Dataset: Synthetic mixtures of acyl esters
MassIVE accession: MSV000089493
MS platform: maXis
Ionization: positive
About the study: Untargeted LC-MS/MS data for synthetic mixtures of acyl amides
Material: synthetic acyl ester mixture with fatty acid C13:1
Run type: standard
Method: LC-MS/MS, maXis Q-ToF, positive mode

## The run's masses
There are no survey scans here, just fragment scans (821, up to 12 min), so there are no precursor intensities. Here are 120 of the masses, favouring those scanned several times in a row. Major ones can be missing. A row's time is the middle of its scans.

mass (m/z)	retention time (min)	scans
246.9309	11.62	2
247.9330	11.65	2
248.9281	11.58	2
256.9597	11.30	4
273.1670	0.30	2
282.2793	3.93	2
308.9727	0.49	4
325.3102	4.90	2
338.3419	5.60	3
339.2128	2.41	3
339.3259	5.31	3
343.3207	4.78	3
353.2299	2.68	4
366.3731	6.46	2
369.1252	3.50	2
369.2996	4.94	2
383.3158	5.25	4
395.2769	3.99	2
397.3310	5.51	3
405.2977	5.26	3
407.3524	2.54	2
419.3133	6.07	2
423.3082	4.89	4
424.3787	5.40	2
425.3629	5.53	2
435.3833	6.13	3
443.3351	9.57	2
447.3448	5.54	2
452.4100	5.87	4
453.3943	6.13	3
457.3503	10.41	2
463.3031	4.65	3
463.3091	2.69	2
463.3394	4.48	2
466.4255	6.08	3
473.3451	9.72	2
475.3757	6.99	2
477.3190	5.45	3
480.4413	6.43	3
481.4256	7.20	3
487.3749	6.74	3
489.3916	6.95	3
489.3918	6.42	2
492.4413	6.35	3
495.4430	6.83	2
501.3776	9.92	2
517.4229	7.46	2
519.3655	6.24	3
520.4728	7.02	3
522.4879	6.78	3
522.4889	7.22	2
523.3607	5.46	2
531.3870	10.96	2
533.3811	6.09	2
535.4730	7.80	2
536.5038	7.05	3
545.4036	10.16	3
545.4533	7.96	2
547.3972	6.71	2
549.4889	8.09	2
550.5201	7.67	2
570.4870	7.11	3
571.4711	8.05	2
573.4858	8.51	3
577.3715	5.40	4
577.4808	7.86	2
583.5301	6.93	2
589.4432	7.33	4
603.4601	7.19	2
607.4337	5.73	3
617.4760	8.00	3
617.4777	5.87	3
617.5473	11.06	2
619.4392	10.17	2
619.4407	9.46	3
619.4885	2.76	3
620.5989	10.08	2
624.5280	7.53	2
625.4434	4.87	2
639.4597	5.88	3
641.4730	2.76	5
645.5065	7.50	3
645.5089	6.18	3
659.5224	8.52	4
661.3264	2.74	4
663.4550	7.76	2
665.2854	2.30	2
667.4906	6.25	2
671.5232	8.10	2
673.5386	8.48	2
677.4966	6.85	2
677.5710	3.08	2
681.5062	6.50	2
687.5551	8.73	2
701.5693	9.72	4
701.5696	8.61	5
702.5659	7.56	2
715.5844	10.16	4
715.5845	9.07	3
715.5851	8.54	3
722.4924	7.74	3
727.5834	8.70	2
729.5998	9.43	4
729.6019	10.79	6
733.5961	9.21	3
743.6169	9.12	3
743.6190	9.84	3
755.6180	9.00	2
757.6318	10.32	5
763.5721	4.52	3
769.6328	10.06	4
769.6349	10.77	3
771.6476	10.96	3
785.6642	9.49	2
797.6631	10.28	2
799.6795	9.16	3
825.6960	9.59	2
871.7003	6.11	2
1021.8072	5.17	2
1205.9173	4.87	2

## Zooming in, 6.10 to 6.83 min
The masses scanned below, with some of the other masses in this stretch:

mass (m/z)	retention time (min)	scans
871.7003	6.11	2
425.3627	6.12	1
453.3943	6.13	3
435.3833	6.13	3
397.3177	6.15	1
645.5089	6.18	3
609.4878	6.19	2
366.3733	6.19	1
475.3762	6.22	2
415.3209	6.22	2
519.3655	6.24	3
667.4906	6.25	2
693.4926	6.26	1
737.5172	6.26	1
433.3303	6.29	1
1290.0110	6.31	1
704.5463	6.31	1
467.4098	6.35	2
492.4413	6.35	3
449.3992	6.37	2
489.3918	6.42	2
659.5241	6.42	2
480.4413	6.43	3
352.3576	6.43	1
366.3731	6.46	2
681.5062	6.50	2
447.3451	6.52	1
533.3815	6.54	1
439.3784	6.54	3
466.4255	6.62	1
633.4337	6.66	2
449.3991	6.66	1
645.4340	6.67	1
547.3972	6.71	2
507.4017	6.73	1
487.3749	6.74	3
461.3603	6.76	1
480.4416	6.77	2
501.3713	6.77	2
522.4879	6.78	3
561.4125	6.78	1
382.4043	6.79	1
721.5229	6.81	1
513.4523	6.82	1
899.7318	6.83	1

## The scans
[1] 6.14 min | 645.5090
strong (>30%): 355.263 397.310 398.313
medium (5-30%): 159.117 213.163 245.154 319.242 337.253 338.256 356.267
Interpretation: Likely CCCCCCC=CCCCCCCCC(=O)OC1CCC2(C)C(C1)CC(O)C1C2CC(O)C2(C)C(C(C)CCC(=O)O)CCC12 or a close isomer (C40H68O6, [M+H]+).
Annotated peaks: m/z 397.310 C27H41O2+; m/z 355.263 C24H35O2+; m/z 337.253 C24H33O+; m/z 319.242 C24H31+; m/z 245.154 C16H21O2+; m/z 213.163 C16H21+; m/z 159.117 C12H15+

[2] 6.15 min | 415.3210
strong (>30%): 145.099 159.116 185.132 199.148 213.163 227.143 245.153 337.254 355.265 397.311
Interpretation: The ion is C27H43O3+.

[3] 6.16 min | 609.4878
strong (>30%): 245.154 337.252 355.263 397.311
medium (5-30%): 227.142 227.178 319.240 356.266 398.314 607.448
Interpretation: Comes out with scan 1, and the two masses fit one molecule, C40H68O6, as [M+H]+ there and [M+H-2H2O]+ here. That would make the ion C40H65O4+.

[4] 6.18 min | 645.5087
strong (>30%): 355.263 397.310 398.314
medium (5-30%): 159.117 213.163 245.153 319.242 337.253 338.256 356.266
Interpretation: Likely CCCCCCC=CCCCCCCCC(=O)OC1CCC2(C)C(C1)CC(O)C1C2CC(O)C2(C)C(C(C)CCC(=O)O)CCC12 or a close isomer (C40H68O6, [M+H]+).
Annotated peaks: m/z 397.310 C27H41O2+; m/z 355.263 C24H35O2+; m/z 337.253 C24H33O+; m/z 319.242 C24H31+; m/z 245.153 C16H21O2+; m/z 213.163 C16H21+; m/z 159.117 C12H15+

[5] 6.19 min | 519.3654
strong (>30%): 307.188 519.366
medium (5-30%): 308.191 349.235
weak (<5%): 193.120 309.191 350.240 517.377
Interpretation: Likely formula C29H52O6 ([M+Na]+, ion C29H52NaO6+).

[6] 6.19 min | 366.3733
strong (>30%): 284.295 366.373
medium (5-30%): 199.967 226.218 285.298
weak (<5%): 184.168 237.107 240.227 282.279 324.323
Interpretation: Likely formula C24H47NO ([M+H]+, ion C24H48NO+). This scan alone may not settle the call.
Annotated peaks: m/z 366.373 C24H48NO+ precursor; m/z 284.295 C18H38NO+ (loss of C6H10); m/z 282.279 C18H36NO+ (loss of C6H12)
Ranked candidates for C24H47NO [M+H]+: N-cyclohexyloctadecanamide, CCCCCCCCCCCCCCCCCC(=O)NC1CCCCC1: 23%; something else: 77%

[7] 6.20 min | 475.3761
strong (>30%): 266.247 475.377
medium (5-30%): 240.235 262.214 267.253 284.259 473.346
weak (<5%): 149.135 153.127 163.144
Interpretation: Best ion formula, uncertain: C28H52NaO4+. This scan alone may not settle the call.

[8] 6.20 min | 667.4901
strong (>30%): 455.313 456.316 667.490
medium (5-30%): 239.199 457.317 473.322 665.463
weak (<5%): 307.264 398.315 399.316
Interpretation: Elutes with scan 1, and together they fit one molecule, C40H68O6, as [M+H]+ there and [M+Na]+ here. So this ion is probably C40H68NaO6+.
Annotated peaks: m/z 667.490 C40H68NaO6+ precursor; m/z 473.322 C27H46NaO5+ (loss of C13H22O)

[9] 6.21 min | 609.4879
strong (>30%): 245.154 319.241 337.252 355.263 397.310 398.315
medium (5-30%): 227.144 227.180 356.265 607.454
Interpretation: Comes out with scan 1, and together they fit one molecule, C40H68O6, as [M+H]+ there and [M+H-2H2O]+ here. Likely CCCCCCC=CCCCCCCCC(=O)OC1CCC2(C)C(C1)CC(O)C1C2CC(O)C2(C)C(C(C)CCC(=O)O)CCC12 or a close isomer (C40H68O6, [M+H-2H2O]+).
Annotated peaks: m/z 397.310 C27H41O2+; m/z 355.263 C24H35O2+; m/z 337.252 C24H33O+; m/z 319.241 C24H31+
Ranked candidates: CCCCCCC=CCCCCCCCC(=O)OC1CCC2(C)C(C1)CC(O)C1C2CC(O)C2(C)C(C(C)CCC(=O)O)CCC12 as [M+H-2H2O]+: 42%; CCCC=CCC=CCCCCCCCC(=O)OC1CCC2(C)C(CCC3C2CC(O)C2(C)C(C(C)CCC(=O)O)CCC32)C1 as [M+H-H2O]+: 3%; something else: 55%

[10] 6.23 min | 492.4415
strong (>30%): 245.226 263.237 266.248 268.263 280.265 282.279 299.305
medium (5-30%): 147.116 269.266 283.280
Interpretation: Best ion formula, uncertain: C31H58NO3+.
Annotated peaks: m/z 282.279 C18H36NO+; m/z 268.263 C17H34NO+; m/z 263.237 C18H31O+; m/z 245.226 C18H29+; m/z 147.116 C11H15+

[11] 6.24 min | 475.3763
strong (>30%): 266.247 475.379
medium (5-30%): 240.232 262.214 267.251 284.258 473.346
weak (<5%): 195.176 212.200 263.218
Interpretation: Best ion formula, uncertain: C28H52NaO4+. This scan alone may not settle the call.

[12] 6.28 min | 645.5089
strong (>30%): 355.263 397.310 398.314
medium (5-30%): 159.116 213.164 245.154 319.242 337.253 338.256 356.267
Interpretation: Likely CCCCCCC=CCCCCCCCC(=O)OC1CCC2(C)C(C1)CC(O)C1C2CC(O)C2(C)C(C(C)CCC(=O)O)CCC12 or a close isomer (C40H68O6, [M+H]+).
Annotated peaks: m/z 397.310 C27H41O2+; m/z 355.263 C24H35O2+; m/z 337.253 C24H33O+; m/z 319.242 C24H31+; m/z 245.154 C16H21O2+; m/z 213.164 C16H21+; m/z 159.116 C12H15+

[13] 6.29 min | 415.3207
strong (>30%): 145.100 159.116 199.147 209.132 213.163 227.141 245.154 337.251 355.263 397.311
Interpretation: Tentatively CC(C)OC(=O)CCC(C)C1CCC2C3C(O)CC4CC(O)CCC4(C)C3CC(O)C12C or a related isomer (C27H46O5, [M+H-2H2O]+).
Annotated peaks: m/z 355.263 C24H35O2+ (loss of C3H8O); m/z 245.154 C16H21O2+ (loss of C11H22O); m/z 213.163 C16H21+; m/z 209.132 C16H17+; m/z 199.147 C15H19+; m/z 159.116 C12H15+; m/z 145.100 C11H13+
Ranked candidates for C27H46O5 [M+H-2H2O]+: CC(C)OC(=O)CCC(C)C1CCC2C3C(O)CC4CC(O)CCC4(C)C3CC(O)C12C: 39%; CCCOC(=O)CCC(C)C1CCC2C3C(O)CC4CC(O)CCC4(C)C3CC(O)C12C: 12%; CC(C)OC1CCC2(C)C(C1)CC(O)C1C2CC(O)C2(C)C(C(C)CCC(=O)O)CCC12: 6%; something else: 43%

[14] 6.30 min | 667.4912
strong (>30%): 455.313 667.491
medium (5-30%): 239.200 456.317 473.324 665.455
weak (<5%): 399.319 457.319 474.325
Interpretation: Comes out with scan 1, and together they fit one molecule, C40H68O6, as [M+H]+ there and [M+Na]+ here. That would make the ion C40H68NaO6+.
Annotated peaks: m/z 667.491 C40H68NaO6+ precursor; m/z 473.324 C29H45O5+ (loss of C11H23NaO); m/z 239.200 C15H27O2+

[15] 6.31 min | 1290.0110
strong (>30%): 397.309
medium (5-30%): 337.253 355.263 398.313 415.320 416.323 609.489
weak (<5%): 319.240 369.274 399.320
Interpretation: Likely CCCCCCC=CCCCCCCCC(=O)OC1CCC2(C)C(C1)CC(O)C1C2CC(O)C2(C)C(C(C)CCC(=O)O)CCC12 or a close isomer (C40H68O6, [2M+H]+). Another ion of the same compound would help confirm this.
Annotated peaks: m/z 415.320 C27H43O3+; m/z 397.309 C27H41O2+; m/z 355.263 C24H35O2+

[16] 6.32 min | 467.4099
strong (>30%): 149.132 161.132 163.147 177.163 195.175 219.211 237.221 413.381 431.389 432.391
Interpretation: The ion is C29H55O4+.
Annotated peaks: m/z 237.221 C16H29O+; m/z 219.211 C16H27+; m/z 195.175 C13H23O+; m/z 177.163 C13H21+; m/z 163.147 C12H19+; m/z 161.132 C12H17+; m/z 149.132 C11H17+

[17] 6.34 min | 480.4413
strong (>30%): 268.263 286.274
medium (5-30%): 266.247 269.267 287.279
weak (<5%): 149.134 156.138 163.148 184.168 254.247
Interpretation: Best ion formula, uncertain: C30H58NO3+.
Annotated peaks: m/z 286.274 C17H36NO2+ (loss of C13H22O); m/z 268.263 C17H34NO+; m/z 266.247 C17H32NO+

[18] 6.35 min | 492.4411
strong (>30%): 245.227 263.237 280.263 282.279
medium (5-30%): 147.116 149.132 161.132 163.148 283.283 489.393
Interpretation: Best ion formula, uncertain: C31H58NO3+.
Annotated peaks: m/z 282.279 C18H36NO+; m/z 280.263 C18H34NO+; m/z 263.237 C18H31O+; m/z 163.148 C12H19+; m/z 161.132 C12H17+; m/z 149.132 C11H17+; m/z 147.116 C11H15+

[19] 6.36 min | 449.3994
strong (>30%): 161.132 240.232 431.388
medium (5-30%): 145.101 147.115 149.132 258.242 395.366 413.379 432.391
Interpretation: Best ion formula, uncertain: C29H53O3+. Another ion of the same compound would help confirm this. Much of the strong signal is not assigned to this ion.

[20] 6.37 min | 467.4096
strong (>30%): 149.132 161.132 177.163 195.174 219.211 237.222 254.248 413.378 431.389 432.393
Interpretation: Likely formula C29H54O4 ([M+H]+, ion C29H55O4+).
Annotated peaks: m/z 431.389 C29H51O2+ (loss of 2 H2O); m/z 413.378 C29H49O+ (loss of 3 H2O); m/z 219.211 C16H27+; m/z 195.174 C13H23O+; m/z 177.163 C13H21+; m/z 161.132 C12H17+; m/z 149.132 C11H17+
Ranked candidates for C29H54O4 [M+H]+: C=CCCCCCCCCCC(=O)OC(CCCCCCCCCCCCCC)CC(=O)O: 6%; 13-[(Z)-hexadec-9-enoyl]oxytridecanoic acid, CCCCCCC=CCCCCCCCC(=O)OCCCCCCCCCCCCC(=O)O: 4%; something else: 90%

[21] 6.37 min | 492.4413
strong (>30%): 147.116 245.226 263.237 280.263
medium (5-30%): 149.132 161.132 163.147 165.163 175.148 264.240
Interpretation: Best ion formula, uncertain: C31H58NO3+.
Annotated peaks: m/z 280.263 C18H34NO+; m/z 263.237 C18H31O+; m/z 245.226 C18H29+; m/z 175.148 C13H19+; m/z 165.163 C12H21+; m/z 163.147 C12H19+; m/z 161.132 C12H17+; m/z 149.132 C11H17+; m/z 147.116 C11H15+

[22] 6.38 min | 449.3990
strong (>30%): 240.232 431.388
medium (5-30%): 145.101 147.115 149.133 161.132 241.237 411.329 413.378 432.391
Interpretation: Comes out with scan 20, and the two masses fit one molecule, C29H54O4, as [M+H]+ there and [M+H-H2O]+ here. So this ion is probably C29H53O3+.

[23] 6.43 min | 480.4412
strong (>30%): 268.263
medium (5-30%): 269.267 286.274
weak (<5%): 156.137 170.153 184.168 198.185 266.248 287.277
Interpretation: Best ion formula, uncertain: C30H58NO3+.
Annotated peaks: m/z 286.274 C17H36NO2+ (loss of C13H22O); m/z 268.263 C17H34NO+

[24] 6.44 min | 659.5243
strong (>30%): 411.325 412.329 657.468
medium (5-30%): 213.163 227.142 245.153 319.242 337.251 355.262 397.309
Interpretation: Likely formula C41H70O6 ([M+H]+, ion C41H71O6+).
Annotated peaks: m/z 411.325 C28H43O2+; m/z 397.309 C27H41O2+; m/z 355.262 C24H35O2+; m/z 337.251 C24H33O+; m/z 319.242 C24H31+; m/z 245.153 C16H21O2+; m/z 227.142 C16H19O+; m/z 213.163 C16H21+

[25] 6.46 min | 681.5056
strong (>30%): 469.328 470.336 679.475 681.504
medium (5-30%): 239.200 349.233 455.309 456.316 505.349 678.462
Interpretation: Comes out with scan 24, and together they fit one molecule, C41H70O6, as [M+H]+ there and [M+Na]+ here. So this ion is probably C41H70NaO6+.
Annotated peaks: m/z 681.504 C41H70NaO6+ precursor; m/z 505.349 C28H50NaO6+ (loss of C13H20); m/z 470.336 C28H47NaO4+•; m/z 469.328 C28H46NaO4+; m/z 349.233 C19H34NaO4+; m/z 239.200 C15H27O2+

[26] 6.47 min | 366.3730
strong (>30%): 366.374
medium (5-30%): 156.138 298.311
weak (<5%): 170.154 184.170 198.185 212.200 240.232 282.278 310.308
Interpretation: The ion is C24H48NO+.

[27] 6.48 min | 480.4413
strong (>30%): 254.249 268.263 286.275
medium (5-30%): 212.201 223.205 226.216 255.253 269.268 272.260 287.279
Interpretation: Best ion formula, uncertain: C30H58NO3+.

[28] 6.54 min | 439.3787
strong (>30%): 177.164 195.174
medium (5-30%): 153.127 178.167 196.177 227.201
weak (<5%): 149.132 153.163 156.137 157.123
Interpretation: Likely formula C27H50O4 ([M+H]+, ion C27H51O4+).
Annotated peaks: m/z 227.201 C14H27O2+; m/z 195.174 C13H23O+; m/z 177.164 C13H21+; m/z 157.123 C9H17O2+; m/z 153.127 C10H17O+; m/z 149.132 C11H17+
Ranked candidates for C27H50O4 [M+H]+: C=CCCCCCCCCCCC(=O)OC(CCCCCCCCCCC)CC(=O)O (in silico): 7%; CCCC=CCCCCCCCC(=O)OC(CCCCCCCCCCCC)C(=O)O (in silico): 7%; something else: 86%

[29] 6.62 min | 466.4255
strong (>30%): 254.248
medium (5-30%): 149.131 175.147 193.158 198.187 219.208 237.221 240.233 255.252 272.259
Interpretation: Best ion formula, uncertain: C29H56NO3+.
Annotated peaks: m/z 254.248 C16H32NO+; m/z 240.233 C15H30NO+; m/z 237.221 C16H29O+; m/z 193.158 C13H21O+; m/z 175.147 C13H19+; m/z 149.131 C11H17+

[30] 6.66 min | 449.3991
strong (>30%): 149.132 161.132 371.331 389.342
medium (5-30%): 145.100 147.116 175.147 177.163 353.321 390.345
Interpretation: Best ion formula, uncertain: C29H53O3+.
Annotated peaks: m/z 389.342 C26H45O2+ (loss of C3H8O); m/z 371.331 C26H43O+; m/z 353.321 C26H41+; m/z 177.163 C13H21+; m/z 175.147 C13H19+; m/z 161.132 C12H17+; m/z 149.132 C11H17+; m/z 147.116 C11H15+; m/z 145.100 C11H13+

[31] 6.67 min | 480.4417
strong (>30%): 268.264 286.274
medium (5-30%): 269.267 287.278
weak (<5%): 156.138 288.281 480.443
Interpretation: Best ion formula, uncertain: C30H58NO3+.

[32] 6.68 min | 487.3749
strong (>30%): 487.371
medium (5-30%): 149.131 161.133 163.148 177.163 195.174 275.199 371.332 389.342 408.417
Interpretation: Low-mass fragments fit 163.148 C12H19+, 161.133 C12H17+. No confident formula. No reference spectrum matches.

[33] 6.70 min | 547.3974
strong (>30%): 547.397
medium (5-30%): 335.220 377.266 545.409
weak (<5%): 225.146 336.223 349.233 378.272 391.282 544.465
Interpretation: Candidate ion formulas, none certain: C31H56NaO6+, score 0.15. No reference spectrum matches.

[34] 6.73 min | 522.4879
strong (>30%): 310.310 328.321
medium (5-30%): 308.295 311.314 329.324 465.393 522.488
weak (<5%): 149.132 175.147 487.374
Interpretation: Best ion formula, uncertain: C33H64NO3+. This scan alone may not settle the call.
Annotated peaks: m/z 522.488 C33H64NO3+ precursor; m/z 328.321 C20H42NO2+ (loss of C13H22O); m/z 310.310 C20H40NO+; m/z 175.147 C13H19+; m/z 149.132 C11H17+

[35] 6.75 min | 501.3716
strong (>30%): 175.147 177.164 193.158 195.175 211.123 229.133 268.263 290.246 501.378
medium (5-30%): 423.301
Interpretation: No confident formula. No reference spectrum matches.

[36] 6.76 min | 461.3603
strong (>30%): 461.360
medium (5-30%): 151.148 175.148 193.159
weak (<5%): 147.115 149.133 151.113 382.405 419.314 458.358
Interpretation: Best ion formula, uncertain: C27H50NaO4+. This scan alone may not settle the call.
Annotated peaks: m/z 461.360 C27H50NaO4+ precursor; m/z 175.148 C13H19+; m/z 151.148 C11H19+; m/z 149.133 C11H17+

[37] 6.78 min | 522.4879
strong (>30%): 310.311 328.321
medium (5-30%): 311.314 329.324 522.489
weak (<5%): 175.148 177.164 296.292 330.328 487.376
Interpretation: Best ion formula, uncertain: C33H64NO3+. This scan alone may not settle the call.

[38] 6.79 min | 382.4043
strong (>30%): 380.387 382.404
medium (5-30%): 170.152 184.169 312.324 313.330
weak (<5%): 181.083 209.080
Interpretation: Best ion formula, uncertain: C25H52NO+. This scan alone may not settle the call.

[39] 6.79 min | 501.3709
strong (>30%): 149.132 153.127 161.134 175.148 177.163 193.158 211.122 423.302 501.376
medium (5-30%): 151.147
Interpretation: Low-mass fragments fit 153.127 C10H17O+. No confident formula. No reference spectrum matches.

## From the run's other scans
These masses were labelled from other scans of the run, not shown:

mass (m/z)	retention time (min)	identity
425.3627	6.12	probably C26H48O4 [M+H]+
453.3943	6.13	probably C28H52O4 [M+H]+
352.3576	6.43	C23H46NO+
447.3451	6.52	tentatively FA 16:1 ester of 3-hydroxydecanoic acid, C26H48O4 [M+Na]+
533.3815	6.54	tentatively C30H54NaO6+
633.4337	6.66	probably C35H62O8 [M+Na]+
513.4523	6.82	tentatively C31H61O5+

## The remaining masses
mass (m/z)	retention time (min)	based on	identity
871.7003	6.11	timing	probably [2M+Na]+ of the molecule that gives 425.3627 (C26H48O4)
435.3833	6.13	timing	probably [M+H-H2O]+ of the molecule that gives 453.3943 (C28H52O4)
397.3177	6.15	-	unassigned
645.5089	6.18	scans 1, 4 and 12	likely CCCCCCC=CCCCCCCCC(=O)OC1CCC2(C)C(C1)CC(O)C1C2CC(O)C2(C)C(C(C)CCC(=O)O)CCC12 or an isomer, C40H68O6 [M+H]+
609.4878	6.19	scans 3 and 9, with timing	probably [M+H-2H2O]+ of the molecule that gives 645.5089 (C40H68O6)
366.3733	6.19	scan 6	probably C24H47NO [M+H]+
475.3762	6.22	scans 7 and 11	tentatively C28H52NaO4+
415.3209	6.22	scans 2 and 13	tentatively CC(C)OC(=O)CCC(C)C1CCC2C3C(O)CC4CC(O)CCC4(C)C3CC(O)C12C or an isomer, C27H46O5 [M+H-2H2O]+
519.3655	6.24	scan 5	probably C29H52O6 [M+Na]+
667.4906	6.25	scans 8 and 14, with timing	probably [M+Na]+ of the molecule that gives 645.5089 (C40H68O6)
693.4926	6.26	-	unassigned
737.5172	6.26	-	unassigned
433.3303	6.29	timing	probably [M+H-H2O]+ of the molecule that gives 415.3209 (C27H46O5)
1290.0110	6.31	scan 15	likely CCCCCCC=CCCCCCCCC(=O)OC1CCC2(C)C(C1)CC(O)C1C2CC(O)C2(C)C(C(C)CCC(=O)O)CCC12 or an isomer, C40H68O6 [2M+H]+
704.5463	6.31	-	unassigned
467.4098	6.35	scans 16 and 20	probably C29H54O4 [M+H]+
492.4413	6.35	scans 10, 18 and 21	tentatively C31H58NO3+
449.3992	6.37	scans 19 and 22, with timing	probably [M+H-H2O]+ of the molecule that gives 467.4098 (C29H54O4)
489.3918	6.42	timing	probably [M+Na]+ of the molecule that gives 467.4098 (C29H54O4)
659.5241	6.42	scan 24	probably C41H70O6 [M+H]+
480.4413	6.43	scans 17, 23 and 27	tentatively C30H58NO3+
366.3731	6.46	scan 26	probably C24H48NO+
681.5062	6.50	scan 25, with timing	probably [M+Na]+ of the molecule that gives 659.5241 (C41H70O6)
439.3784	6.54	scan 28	probably C27H50O4 [M+H]+
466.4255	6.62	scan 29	tentatively C29H56NO3+
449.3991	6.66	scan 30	tentatively C29H53O3+
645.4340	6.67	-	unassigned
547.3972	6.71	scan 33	unassigned
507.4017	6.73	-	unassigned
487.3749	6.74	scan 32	unassigned
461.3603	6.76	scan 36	tentatively C27H50NaO4+
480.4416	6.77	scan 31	tentatively C30H58NO3+
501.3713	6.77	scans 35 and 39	unassigned
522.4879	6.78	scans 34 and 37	tentatively C33H64NO3+
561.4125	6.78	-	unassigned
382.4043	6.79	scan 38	tentatively C25H52NO+
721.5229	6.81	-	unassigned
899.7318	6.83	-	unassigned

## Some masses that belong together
- At 6.12 min, 2 masses probably come from one molecule, C26H48O4: 425.3627 [M+H]+ and 871.7003 [2M+Na]+.
- At 6.13 min, 2 masses probably come from one molecule, C28H52O4: 453.3943 [M+H]+ and 435.3833 [M+H-H2O]+.
- At 6.18 min, 3 masses probably come from one molecule, likely CCCCCCC=CCCCCCCCC(=O)OC1CCC2(C)C(C1)CC(O)C1C2CC(O)C2(C)C(C(C)CCC(=O)O)CCC12 or an isomer (C40H68O6): 645.5089 [M+H]+, 667.4906 [M+Na]+ and 609.4878 [M+H-2H2O]+.
- At 6.22 min, 2 masses probably come from one molecule, tentatively CC(C)OC(=O)CCC(C)C1CCC2C3C(O)CC4CC(O)CCC4(C)C3CC(O)C12C or an isomer (C27H46O5): 415.3209 [M+H-2H2O]+ and 433.3303 [M+H-H2O]+.
- At 6.35 min, 3 masses probably come from one molecule, C29H54O4: 467.4098 [M+H]+, 489.3918 [M+Na]+ and 449.3992 [M+H-H2O]+.
- At 6.42 min, 2 masses probably come from one molecule, C41H70O6: 659.5241 [M+H]+ and 681.5062 [M+Na]+.